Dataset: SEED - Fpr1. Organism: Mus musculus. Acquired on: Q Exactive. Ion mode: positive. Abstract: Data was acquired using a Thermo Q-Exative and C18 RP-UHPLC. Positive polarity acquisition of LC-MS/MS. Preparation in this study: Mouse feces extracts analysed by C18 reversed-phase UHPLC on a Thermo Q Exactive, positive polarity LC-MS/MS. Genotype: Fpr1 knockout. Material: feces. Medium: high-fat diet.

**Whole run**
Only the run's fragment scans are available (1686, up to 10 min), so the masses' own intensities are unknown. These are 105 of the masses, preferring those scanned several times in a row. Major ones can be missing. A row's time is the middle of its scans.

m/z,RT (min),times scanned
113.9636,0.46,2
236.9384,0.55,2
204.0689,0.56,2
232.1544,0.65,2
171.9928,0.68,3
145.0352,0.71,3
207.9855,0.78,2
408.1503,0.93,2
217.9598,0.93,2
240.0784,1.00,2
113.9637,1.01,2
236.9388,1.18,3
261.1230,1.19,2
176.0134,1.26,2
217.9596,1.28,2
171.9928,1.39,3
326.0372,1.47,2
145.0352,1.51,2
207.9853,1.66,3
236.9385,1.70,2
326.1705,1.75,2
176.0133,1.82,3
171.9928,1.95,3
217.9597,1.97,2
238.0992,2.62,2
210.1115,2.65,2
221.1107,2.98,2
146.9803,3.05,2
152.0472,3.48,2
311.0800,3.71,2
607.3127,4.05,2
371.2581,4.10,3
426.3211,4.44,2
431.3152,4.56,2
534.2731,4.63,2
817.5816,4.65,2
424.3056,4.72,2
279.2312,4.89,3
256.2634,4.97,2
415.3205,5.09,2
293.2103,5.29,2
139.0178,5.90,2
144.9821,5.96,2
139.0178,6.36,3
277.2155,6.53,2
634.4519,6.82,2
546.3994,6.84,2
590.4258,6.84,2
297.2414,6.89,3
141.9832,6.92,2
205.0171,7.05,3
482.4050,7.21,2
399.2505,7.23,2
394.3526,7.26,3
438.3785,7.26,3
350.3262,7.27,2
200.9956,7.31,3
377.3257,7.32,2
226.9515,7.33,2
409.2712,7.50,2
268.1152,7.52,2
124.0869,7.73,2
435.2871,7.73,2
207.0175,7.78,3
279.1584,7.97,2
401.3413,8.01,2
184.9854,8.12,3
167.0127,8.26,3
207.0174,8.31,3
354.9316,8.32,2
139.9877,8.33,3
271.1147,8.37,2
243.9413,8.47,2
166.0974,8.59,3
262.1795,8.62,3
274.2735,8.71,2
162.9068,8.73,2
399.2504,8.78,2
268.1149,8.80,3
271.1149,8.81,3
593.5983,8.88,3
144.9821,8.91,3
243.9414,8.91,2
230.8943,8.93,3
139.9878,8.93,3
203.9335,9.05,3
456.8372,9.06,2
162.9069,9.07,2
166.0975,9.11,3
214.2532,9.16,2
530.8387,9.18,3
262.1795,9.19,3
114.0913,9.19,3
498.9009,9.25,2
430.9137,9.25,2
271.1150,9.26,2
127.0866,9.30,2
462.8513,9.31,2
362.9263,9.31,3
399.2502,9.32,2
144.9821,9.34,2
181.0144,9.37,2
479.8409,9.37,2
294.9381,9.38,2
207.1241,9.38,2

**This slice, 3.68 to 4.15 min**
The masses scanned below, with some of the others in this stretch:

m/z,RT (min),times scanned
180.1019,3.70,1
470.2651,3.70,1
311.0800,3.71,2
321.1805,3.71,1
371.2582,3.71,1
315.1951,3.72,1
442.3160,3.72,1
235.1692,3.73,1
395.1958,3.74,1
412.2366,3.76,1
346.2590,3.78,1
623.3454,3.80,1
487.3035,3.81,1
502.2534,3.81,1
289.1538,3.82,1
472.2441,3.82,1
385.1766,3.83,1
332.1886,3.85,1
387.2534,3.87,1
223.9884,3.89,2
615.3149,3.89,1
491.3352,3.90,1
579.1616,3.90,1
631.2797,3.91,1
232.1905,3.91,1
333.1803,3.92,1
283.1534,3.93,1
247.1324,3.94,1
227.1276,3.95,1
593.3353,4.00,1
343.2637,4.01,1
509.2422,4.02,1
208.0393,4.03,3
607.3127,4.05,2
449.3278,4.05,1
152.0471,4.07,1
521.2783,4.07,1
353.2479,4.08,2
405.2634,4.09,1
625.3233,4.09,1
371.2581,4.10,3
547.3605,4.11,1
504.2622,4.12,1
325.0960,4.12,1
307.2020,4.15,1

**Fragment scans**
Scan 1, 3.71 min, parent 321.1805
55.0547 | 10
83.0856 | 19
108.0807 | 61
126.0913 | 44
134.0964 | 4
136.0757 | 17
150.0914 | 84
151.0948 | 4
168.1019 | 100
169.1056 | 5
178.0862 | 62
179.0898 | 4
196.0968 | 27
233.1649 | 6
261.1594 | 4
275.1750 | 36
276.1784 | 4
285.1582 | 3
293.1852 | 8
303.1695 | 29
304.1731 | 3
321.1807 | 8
C17H25N2O4+; most likely C17H24N2O4 as [M+H]+. No structure assigned. (p = 0.92).
Peak formulas, by exact mass: 55.0547 C4H7+; 83.0856 C6H11+; 108.0807 C7H10N+; 126.0913 C7H12NO+ loss of C10H13NO3; 136.0757 C8H10NO+ loss of C9H15NO3; 150.0914 C9H12NO+ loss of C8H13NO3; 168.1019 C9H14NO2+ loss of C8H11NO2; 178.0862 C10H12NO2+ loss of C7H13NO2; 196.0968 C10H14NO3+ loss of C7H11NO; 233.1649 C14H21N2O+ loss of C3H4O3; 261.1594 C15H21N2O2+ loss of C2H4O2; 275.1750 C16H23N2O2+ loss of CH2O2; 293.1852 C16H25N2O3+ loss of CO; 303.1695 C17H23N2O3+ loss of H2O; 321.1807 C17H25N2O4+ precursor

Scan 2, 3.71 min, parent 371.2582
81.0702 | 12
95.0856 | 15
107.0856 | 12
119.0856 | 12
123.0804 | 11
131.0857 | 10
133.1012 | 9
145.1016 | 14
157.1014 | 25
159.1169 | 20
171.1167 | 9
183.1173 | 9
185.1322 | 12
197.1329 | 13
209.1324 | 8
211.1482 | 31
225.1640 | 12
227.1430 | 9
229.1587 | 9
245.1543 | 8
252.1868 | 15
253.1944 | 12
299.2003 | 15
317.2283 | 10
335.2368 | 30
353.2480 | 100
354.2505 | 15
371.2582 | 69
Ion formula C24H35O3+; adduct and structure open. (p = 1.00). Likely class: Steroids and steroid derivatives.
Peak formulas, by exact mass: 81.0702 C6H9+; 95.0856 C7H11+; 107.0856 C8H11+; 119.0856 C9H11+; 123.0804 C8H11O+; 131.0857 C10H11+; 133.1012 C10H13+; 145.1016 C11H13+; 157.1014 C12H13+; 159.1169 C12H15+; 171.1167 C13H15+; 183.1173 C14H15+ loss of C10H20O3; 185.1322 C14H17+ loss of C10H18O3; 197.1329 C15H17+ loss of C9H18O3; 209.1324 C16H17+ loss of C8H18O3; 211.1482 C16H19+ loss of C8H16O3; 225.1640 C17H21+ loss of C7H14O3; 227.1430 C16H19O+ loss of C8H16O2; 229.1587 C16H21O+ loss of C8H14O2; 245.1543 C16H21O2+ loss of C8H14O; 252.1868 C19H24+•; 253.1944 C19H25+ loss of C5H10O3; 299.2003 C20H27O2+ loss of C4H8O; 335.2368 C24H31O+ loss of 2 H2O; 353.2480 C24H33O2+ loss of H2O; 371.2582 C24H35O3+ precursor

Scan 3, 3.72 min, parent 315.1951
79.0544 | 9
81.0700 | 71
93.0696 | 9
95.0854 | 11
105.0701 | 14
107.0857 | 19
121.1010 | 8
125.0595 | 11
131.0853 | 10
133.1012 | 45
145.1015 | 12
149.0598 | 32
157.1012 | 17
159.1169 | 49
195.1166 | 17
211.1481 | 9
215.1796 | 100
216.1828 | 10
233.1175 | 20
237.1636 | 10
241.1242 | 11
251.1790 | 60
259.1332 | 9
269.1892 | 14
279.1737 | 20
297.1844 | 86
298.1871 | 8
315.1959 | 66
Ion formula C20H27O3+; adduct and structure open. (p = 0.99).
Peak formulas, by exact mass: 79.0544 C6H7+; 81.0700 C6H9+; 93.0696 C7H9+; 95.0854 C7H11+; 105.0701 C8H9+; 107.0857 C8H11+; 121.1010 C9H13+ loss of C11H14O3; 125.0595 C7H9O2+ loss of C13H18O; 131.0853 C10H11+ loss of C10H16O3; 133.1012 C10H13+ loss of C10H14O3; 145.1015 C11H13+ loss of C9H14O3; 149.0598 C9H9O2+ loss of C11H18O; 157.1012 C12H13+ loss of C8H14O3; 159.1169 C12H15+ loss of C8H12O3; 195.1166 C15H15+ loss of C5H12O3; 211.1481 C16H19+ loss of C4H8O3; 215.1796 C16H23+ loss of C4H4O3; 233.1175 C14H17O3+ loss of C6H10; 237.1636 C18H21+ loss of C2H6O3; 251.1790 C19H23+ loss of CH2O2 + H2O; 259.1332 C16H19O3+ loss of C4H8; 269.1892 C19H25O+ loss of CH2O2; 279.1737 C20H23O+ loss of 2 H2O; 297.1844 C20H25O2+ loss of H2O; 315.1959 C20H27O3+ precursor

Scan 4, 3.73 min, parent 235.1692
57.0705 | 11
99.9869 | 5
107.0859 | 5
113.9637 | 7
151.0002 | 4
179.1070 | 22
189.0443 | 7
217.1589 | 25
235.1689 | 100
Ion formula C15H23O2+; adduct and structure open. (p = 1.00).
Peak formulas, by exact mass: 57.0705 C4H9+ loss of C11H14O2; 107.0859 C8H11+ loss of C7H12O2; 179.1070 C11H15O2+ loss of C4H8; 217.1589 C15H21O+ loss of H2O; 235.1689 C15H23O2+ precursor

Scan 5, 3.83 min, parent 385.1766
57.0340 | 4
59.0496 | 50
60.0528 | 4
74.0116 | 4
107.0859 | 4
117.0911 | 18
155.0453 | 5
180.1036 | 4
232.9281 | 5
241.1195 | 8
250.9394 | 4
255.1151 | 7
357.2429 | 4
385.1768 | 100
Ion formula probably C21H25N2O5+. (p = 0.68).
Peak formulas, by exact mass: 57.0340 C3H5O+; 59.0496 C3H7O+; 107.0859 C8H11+; 117.0911 C6H13O2+; 155.0453 C6H7N2O3+; 385.1768 C21H25N2O5+ precursor

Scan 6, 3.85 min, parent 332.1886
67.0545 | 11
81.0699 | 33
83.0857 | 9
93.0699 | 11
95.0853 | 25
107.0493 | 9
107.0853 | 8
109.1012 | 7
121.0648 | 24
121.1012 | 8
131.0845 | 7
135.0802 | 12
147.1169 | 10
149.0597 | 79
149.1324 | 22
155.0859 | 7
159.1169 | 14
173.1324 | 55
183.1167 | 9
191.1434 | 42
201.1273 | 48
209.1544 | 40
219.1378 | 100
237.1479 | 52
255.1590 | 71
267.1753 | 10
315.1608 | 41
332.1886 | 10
Ion formula C16H30NO4S+; adduct and structure open. (p = 0.90).
Peak formulas, by exact mass: 67.0545 C5H7+; 81.0699 C6H9+; 83.0857 C6H11+; 93.0699 C7H9+; 95.0853 C7H11+; 107.0493 C7H7O+; 107.0853 C8H11+; 109.1012 C8H13+; 121.0648 C8H9O+; 121.1012 C9H13+; 131.0845 C10H11+; 135.0802 C9H11O+; 147.1169 C11H15+; 149.0597 C9H9O2+; 149.1324 C11H17+ loss of C5H13NO4S; 155.0859 C12H11+; 159.1169 C12H15+; 173.1324 C13H17+; 183.1167 C14H15+; 191.1434 C13H19O+; 201.1273 C14H17O+; 209.1544 C13H21O2+ loss of C3H9NO2S; 219.1378 C14H19O2+; 237.1479 C14H21O3+; 255.1590 C14H23O4+ loss of C2H7NS; 332.1886 C16H30NO4S+ precursor

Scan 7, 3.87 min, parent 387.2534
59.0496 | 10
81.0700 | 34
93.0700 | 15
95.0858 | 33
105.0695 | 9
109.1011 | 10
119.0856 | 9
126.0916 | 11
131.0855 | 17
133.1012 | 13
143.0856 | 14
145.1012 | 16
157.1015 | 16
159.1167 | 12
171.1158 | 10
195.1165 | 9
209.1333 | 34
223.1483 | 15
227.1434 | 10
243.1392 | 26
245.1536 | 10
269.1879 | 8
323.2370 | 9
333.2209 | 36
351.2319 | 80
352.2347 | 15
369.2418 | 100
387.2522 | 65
Ion formula C24H35O4+; adduct and structure open. (p = 1.00). Likely class: Steroids and steroid derivatives.
Peak formulas, by exact mass: 59.0496 C3H7O+; 81.0700 C6H9+; 93.0700 C7H9+; 95.0858 C7H11+; 105.0695 C8H9+; 109.1011 C8H13+; 119.0856 C9H11+; 131.0855 C10H11+; 133.1012 C10H13+; 143.0856 C11H11+; 145.1012 C11H13+; 157.1015 C12H13+; 159.1167 C12H15+; 195.1165 C15H15+ loss of C9H20O4; 209.1333 C16H17+ loss of C8H18O4; 223.1483 C17H19+ loss of C7H16O4; 227.1434 C16H19O+ loss of C8H16O3; 245.1536 C16H21O2+ loss of C8H14O2; 323.2370 C23H31O+ loss of CH2O2 + H2O; 333.2209 C24H29O+ loss of 3 H2O; 351.2319 C24H31O2+ loss of 2 H2O; 369.2418 C24H33O3+ loss of H2O; 387.2522 C24H35O4+ precursor

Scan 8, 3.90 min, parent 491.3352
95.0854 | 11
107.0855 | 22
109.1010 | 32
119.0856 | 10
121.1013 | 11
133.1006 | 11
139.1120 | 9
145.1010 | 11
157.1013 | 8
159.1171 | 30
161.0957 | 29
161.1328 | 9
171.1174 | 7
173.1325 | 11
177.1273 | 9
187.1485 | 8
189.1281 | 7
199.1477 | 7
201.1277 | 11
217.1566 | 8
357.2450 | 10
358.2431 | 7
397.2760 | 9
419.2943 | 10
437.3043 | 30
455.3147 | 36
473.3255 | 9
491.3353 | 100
Ion formula probably C29H47O6+. (p = 0.64).
Peak formulas, by exact mass: 95.0854 C7H11+; 107.0855 C8H11+; 109.1010 C8H13+; 119.0856 C9H11+; 121.1013 C9H13+; 133.1006 C10H13+; 139.1120 C9H15O+; 145.1010 C11H13+; 157.1013 C12H13+; 159.1171 C12H15+; 161.0957 C11H13O+; 161.1328 C12H17+; 171.1174 C13H15+; 173.1325 C13H17+; 177.1273 C12H17O+; 187.1485 C14H19+; 189.1281 C13H17O+; 199.1477 C15H19+; 201.1277 C14H17O+; 419.2943 C29H39O2+; 437.3043 C29H41O3+ loss of 3 H2O; 455.3147 C29H43O4+ loss of 2 H2O; 473.3255 C29H45O5+ loss of H2O; 491.3353 C29H47O6+ precursor

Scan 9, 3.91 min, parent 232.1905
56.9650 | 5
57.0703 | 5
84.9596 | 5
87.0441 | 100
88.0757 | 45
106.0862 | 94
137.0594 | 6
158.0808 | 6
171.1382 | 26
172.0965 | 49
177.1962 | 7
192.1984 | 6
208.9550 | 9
Ion formula C12H26NO3+; adduct and structure open. (p = 1.00).
Peak formulas, by exact mass: 57.0703 C4H9+ loss of C8H17NO3; 87.0441 C4H7O2+ loss of C8H19NO; 88.0757 C4H10NO+ loss of C8H16O2; 106.0862 C4H12NO2+ loss of C8H14O; 171.1382 C10H19O2+ loss of C2H7NO
Ranked candidates for C12H25NO3 [M+H]+: N,N-bis(2-hydroxyethyl)octanamide, CCCCCCCC(=O)N(CCO)CCO 0.44; something else 0.56

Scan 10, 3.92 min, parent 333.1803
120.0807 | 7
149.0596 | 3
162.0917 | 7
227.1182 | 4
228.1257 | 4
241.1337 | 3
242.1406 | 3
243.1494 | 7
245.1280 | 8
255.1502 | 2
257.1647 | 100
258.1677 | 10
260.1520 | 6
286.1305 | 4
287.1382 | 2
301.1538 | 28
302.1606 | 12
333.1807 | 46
C18H25N2O4+; most likely C18H24N2O4 as [M+H]+. No structure assigned. (p = 0.98).
Peak formulas, by exact mass: 120.0807 C8H10N+; 162.0917 C10H12NO+ loss of C8H13NO3; 227.1182 C14H15N2O+ loss of C4H10O3; 243.1494 C15H19N2O+ loss of C3H6O3; 245.1280 C14H17N2O2+ loss of C4H8O2; 257.1647 C16H21N2O+ loss of C2H4O3; 301.1538 C17H21N2O3+ loss of CH4O; 333.1807 C18H25N2O4+ precursor

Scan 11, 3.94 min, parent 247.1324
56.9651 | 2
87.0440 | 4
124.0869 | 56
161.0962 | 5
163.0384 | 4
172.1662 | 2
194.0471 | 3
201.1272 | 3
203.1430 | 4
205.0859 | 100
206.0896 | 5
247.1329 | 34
Ion formula C15H19O3+; adduct and structure open. This scan alone may not settle the call. (p = 0.97).
Peak formulas, by exact mass: 161.0962 C11H13O+ loss of C4H6O2; 163.0384 C9H7O3+ loss of C6H12; 205.0859 C12H13O3+ loss of C3H6; 247.1329 C15H19O3+ precursor

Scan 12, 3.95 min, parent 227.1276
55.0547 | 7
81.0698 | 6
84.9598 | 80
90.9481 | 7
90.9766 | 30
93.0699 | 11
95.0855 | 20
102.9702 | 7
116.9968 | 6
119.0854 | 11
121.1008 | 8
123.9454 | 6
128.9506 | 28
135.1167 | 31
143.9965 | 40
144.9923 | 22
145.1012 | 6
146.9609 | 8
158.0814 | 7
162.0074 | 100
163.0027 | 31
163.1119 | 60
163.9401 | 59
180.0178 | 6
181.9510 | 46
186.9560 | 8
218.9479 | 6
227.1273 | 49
Ion formula probably C12H19O4+. May be an in-source fragment. Some main peaks are unassigned, so the spectrum may be mixed.

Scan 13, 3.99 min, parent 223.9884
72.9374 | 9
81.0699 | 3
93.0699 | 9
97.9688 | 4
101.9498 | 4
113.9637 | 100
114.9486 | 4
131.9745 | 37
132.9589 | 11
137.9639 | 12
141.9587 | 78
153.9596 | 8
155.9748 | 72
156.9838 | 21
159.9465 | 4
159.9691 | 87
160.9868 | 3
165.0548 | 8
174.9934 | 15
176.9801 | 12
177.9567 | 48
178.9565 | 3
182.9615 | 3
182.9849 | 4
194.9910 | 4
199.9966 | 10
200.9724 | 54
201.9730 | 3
Reads as inorganic or metal-containing ion. (p = 0.80)

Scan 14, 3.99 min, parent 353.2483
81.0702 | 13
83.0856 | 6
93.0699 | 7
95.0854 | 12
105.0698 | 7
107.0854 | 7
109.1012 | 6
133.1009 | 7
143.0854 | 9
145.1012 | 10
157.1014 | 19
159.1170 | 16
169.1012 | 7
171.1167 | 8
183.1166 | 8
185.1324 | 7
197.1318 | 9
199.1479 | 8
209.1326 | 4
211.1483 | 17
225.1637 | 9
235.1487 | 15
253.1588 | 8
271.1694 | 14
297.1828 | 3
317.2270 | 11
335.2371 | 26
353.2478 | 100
Ion formula C24H33O2+; adduct and structure open. (p = 0.99). Likely class: Steroids and steroid derivatives. May be an in-source fragment.
Peak formulas, by exact mass: 81.0702 C6H9+; 83.0856 C6H11+; 93.0699 C7H9+; 95.0854 C7H11+; 105.0698 C8H9+; 107.0854 C8H11+; 109.1012 C8H13+; 133.1009 C10H13+; 143.0854 C11H11+; 145.1012 C11H13+; 157.1014 C12H13+ loss of C12H20O2; 159.1170 C12H15+ loss of C12H18O2; 169.1012 C13H13+ loss of C11H20O2; 171.1167 C13H15+ loss of C11H18O2; 183.1166 C14H15+ loss of C10H18O2; 185.1324 C14H17+ loss of C10H16O2; 197.1318 C15H17+ loss of C9H16O2; 199.1479 C15H19+ loss of C9H14O2; 209.1326 C16H17+ loss of C8H16O2; 211.1483 C16H19+ loss of C8H14O2; 225.1637 C17H21+ loss of C7H12O2; 235.1487 C18H19+ loss of C6H14O2; 253.1588 C18H21O+ loss of C6H12O; 271.1694 C18H23O2+ loss of C6H10; 317.2270 C24H29+ loss of 2 H2O; 335.2371 C24H31O+ loss of H2O; 353.2478 C24H33O2+ precursor

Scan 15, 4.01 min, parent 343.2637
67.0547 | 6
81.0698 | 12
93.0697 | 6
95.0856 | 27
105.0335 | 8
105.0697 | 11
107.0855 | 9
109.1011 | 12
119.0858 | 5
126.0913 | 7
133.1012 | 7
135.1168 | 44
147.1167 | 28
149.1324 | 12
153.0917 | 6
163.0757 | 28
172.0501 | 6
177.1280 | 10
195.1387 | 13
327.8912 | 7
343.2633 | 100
Ion formula C23H35O2+; adduct and structure open. (p = 0.98). Likely class: Steroids and steroid derivatives.
Peak formulas, by exact mass: 67.0547 C5H7+; 81.0698 C6H9+; 93.0697 C7H9+; 95.0856 C7H11+; 105.0335 C7H5O+; 105.0697 C8H9+; 107.0855 C8H11+; 109.1011 C8H13+; 119.0858 C9H11+; 133.1012 C10H13+; 135.1168 C10H15+; 147.1167 C11H15+ loss of C12H20O2; 149.1324 C11H17+ loss of C12H18O2; 153.0917 C9H13O2+ loss of C14H22; 163.0757 C10H11O2+ loss of C13H24; 177.1280 C12H17O+ loss of C11H18O; 195.1387 C12H19O2+ loss of C11H16; 343.2633 C23H35O2+ precursor
Ranked candidates: CC(CCC(=O)O)C1CCC2C3CC=C4CC(O)CCC4C3CCC12C as [M+H-H2O]+ 0.11; CC12CCC=CC1C=CC1C2CCC2(C)C(CCCC(=O)O)CCC12 as [M+H]+ 0.07; something else 0.82

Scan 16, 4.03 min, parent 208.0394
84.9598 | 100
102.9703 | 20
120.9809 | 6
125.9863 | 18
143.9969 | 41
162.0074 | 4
Likely calcium adduct ion: CaC7H10N3O2+. (p = 0.80)

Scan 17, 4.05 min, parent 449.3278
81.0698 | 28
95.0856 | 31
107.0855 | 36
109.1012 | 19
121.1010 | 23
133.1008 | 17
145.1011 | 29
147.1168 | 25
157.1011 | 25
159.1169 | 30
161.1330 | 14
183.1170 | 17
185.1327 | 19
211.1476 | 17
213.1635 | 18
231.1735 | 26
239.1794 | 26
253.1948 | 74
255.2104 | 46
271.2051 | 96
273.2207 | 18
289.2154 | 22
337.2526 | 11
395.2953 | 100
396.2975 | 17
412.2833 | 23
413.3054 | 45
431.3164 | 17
Ion formula C27H45O5+; adduct and structure open. (p = 1.00). Likely class: Steroids and steroid derivatives.
Peak formulas, by exact mass: 81.0698 C6H9+; 95.0856 C7H11+; 107.0855 C8H11+; 109.1012 C8H13+; 121.1010 C9H13+; 133.1008 C10H13+; 145.1011 C11H13+; 147.1168 C11H15+; 157.1011 C12H13+; 159.1169 C12H15+; 161.1330 C12H17+; 183.1170 C14H15+; 185.1327 C14H17+; 211.1476 C16H19+; 213.1635 C16H21+; 231.1735 C16H23O+; 239.1794 C18H23+; 255.2104 C19H27+ loss of C8H18O5; 271.2051 C19H27O+ loss of C8H18O4; 273.2207 C19H29O+ loss of C8H16O4; 289.2154 C19H29O2+ loss of C8H16O3; 337.2526 C24H33O+; 395.2953 C27H39O2+ loss of 3 H2O; 413.3054 C27H41O3+ loss of 2 H2O; 431.3164 C27H43O4+ loss of H2O
Ranked candidates: CC(CCC(O)C(C)C1C(O)CC2C3C(O)CC4CC(O)CCC4(C)C3CCC21C)C(=O)O as [M+H-H2O]+ 0.17; CC(CCC(O)C(C)C1CCC2C3C(O)CC4CC(O)CCC4(C)C3CC(O)C12C)C(=O)O as [M+H-H2O]+ 0.09; CC1CCC(C(C)C2CCC3C4C(O)CC5CC(O)CCC5(C)C4CC(O)C23C)OC1=O as [M+H]+ 0.03; CC(CCC(O)C(C)C(=O)O)C1C(O)CC2C3C(O)CC4CC(O)CCC4(C)C3CCC21C as [M+H-H2O]+ 0.03; something else 0.68

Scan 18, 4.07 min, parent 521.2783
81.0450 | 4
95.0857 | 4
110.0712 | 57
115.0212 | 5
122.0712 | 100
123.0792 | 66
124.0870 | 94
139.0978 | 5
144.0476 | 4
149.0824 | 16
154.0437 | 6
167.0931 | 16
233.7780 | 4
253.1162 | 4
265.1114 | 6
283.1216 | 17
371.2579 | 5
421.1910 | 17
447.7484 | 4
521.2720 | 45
By mass alone: 124.0870 C6H10N3+, 122.0712 C6H8N3+, 110.0712 C5H8N3+. Candidate ion formulas, none certain: C26H41N4O5S+, score 0.11. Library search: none.

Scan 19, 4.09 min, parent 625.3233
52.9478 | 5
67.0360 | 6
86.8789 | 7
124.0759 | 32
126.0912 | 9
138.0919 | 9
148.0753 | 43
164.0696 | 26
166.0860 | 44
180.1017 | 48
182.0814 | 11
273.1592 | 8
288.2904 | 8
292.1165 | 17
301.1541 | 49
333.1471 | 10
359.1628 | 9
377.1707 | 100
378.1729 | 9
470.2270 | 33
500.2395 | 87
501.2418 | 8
C33H45N4O8+; most likely C33H44N4O8 as [M+H]+. No structure assigned. (p = 0.96). Likely class: Tetrapyrroles and derivatives.
Peak formulas, by exact mass: 124.0759 C7H10NO+; 126.0912 C7H12NO+; 138.0919 C8H12NO+; 148.0753 C9H10NO+; 166.0860 C9H12NO2+; 180.1017 C10H14NO2+; 182.0814 C9H12NO3+; 273.1592 C16H21N2O2+; 301.1541 C17H21N2O3+; 377.1707 C19H25N2O6+; 470.2270 C25H32N3O6+ loss of C8H13NO2; 500.2395 C26H34N3O7+ loss of C7H11NO

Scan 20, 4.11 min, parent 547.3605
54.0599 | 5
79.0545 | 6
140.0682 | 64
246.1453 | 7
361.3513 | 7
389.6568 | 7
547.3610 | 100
Ion formula probably C30H52NaO7+. This scan alone may not settle the call.

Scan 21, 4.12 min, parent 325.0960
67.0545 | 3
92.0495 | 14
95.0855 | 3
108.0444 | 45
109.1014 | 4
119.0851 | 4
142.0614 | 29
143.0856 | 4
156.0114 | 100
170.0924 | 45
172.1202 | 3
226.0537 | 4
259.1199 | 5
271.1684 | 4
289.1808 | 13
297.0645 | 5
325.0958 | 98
C13H17N4O4S+; most likely C13H16N4O4S as [M+H]+. No structure assigned. (p = 0.98). Likely class: Benzene and substituted derivatives.
Peak formulas, by exact mass: 92.0495 C6H6N+; 108.0444 C6H6NO+; 109.1014 C8H13+; 142.0614 C5H8N3O2+ loss of C8H9NO2S; 156.0114 C6H6NO2S+ loss of C7H11N3O2; 170.0924 C7H12N3O2+ loss of C6H5NO2S; 259.1199 C13H15N4O2+ loss of H2O2S; 297.0645 C11H13N4O4S+ loss of C2H4; 325.0958 C13H17N4O4S+ precursor
Ranked candidates for C13H16N4O4S [M+H]+: CCOc1nc(NS(=O)(=O)c2ccc(N)cc2)cc(OC)n1 (in silico) 0.09; CCOc1cc(NS(=O)(=O)c2ccc(N)cc2)nc(OC)n1 (in silico) 0.05; CCOc1cc(OC)nc(NS(=O)(=O)c2ccc(N)cc2)n1 (in silico) 0.03; something else 0.83

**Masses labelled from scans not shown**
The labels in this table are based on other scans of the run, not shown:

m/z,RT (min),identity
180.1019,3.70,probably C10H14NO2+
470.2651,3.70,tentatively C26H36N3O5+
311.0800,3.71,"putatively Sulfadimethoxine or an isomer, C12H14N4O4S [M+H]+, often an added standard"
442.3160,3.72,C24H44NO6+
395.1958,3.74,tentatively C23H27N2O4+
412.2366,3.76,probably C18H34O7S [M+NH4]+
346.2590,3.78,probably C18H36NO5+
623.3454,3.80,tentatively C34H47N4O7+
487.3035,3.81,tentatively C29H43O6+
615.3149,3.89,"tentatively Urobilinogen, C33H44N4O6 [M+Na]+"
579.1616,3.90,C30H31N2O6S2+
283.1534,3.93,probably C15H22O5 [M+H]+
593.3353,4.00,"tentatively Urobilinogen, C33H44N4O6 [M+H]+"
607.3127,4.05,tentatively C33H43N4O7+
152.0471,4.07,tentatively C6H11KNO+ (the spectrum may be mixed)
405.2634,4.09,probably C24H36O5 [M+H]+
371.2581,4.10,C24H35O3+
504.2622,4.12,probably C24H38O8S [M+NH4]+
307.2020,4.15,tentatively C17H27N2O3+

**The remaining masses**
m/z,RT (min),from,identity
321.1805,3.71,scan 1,probably C17H24N2O4 [M+H]+
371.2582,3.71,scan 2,C24H35O3+
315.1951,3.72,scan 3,C20H27O3+
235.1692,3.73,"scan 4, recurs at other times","C15H23O2+ (perhaps background, or a peak's tail)"
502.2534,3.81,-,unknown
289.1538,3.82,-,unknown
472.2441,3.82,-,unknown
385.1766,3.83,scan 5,tentatively C21H25N2O5+
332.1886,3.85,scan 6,C16H30NO4S+
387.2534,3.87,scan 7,C24H35O4+
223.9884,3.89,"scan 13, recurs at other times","probably an inorganic or metal-containing ion (perhaps background, or a peak's tail)"
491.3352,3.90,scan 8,tentatively C29H47O6+
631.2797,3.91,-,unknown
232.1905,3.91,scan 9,C12H26NO3+
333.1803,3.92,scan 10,probably C18H24N2O4 [M+H]+
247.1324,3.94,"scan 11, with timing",probably [M+H-2H2O]+ of the molecule that gives 283.1534 (C15H22O5)
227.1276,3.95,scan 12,tentatively C12H19O4+ (the spectrum may be mixed)
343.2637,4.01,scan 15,C23H35O2+
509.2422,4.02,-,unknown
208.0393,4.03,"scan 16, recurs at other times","probably a calcium adduct ion (perhaps background, or a peak's tail)"
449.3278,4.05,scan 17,C27H45O5+
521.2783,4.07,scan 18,unknown
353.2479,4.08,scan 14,C24H33O2+
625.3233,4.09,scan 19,probably C33H44N4O8 [M+H]+
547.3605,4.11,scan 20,tentatively C30H52NaO7+
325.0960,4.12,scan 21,probably C13H16N4O4S [M+H]+

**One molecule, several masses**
- At 3.93 min, 2 masses probably come from one molecule, C15H22O5: 283.1534 [M+H]+ and 247.1324 [M+H-2H2O]+.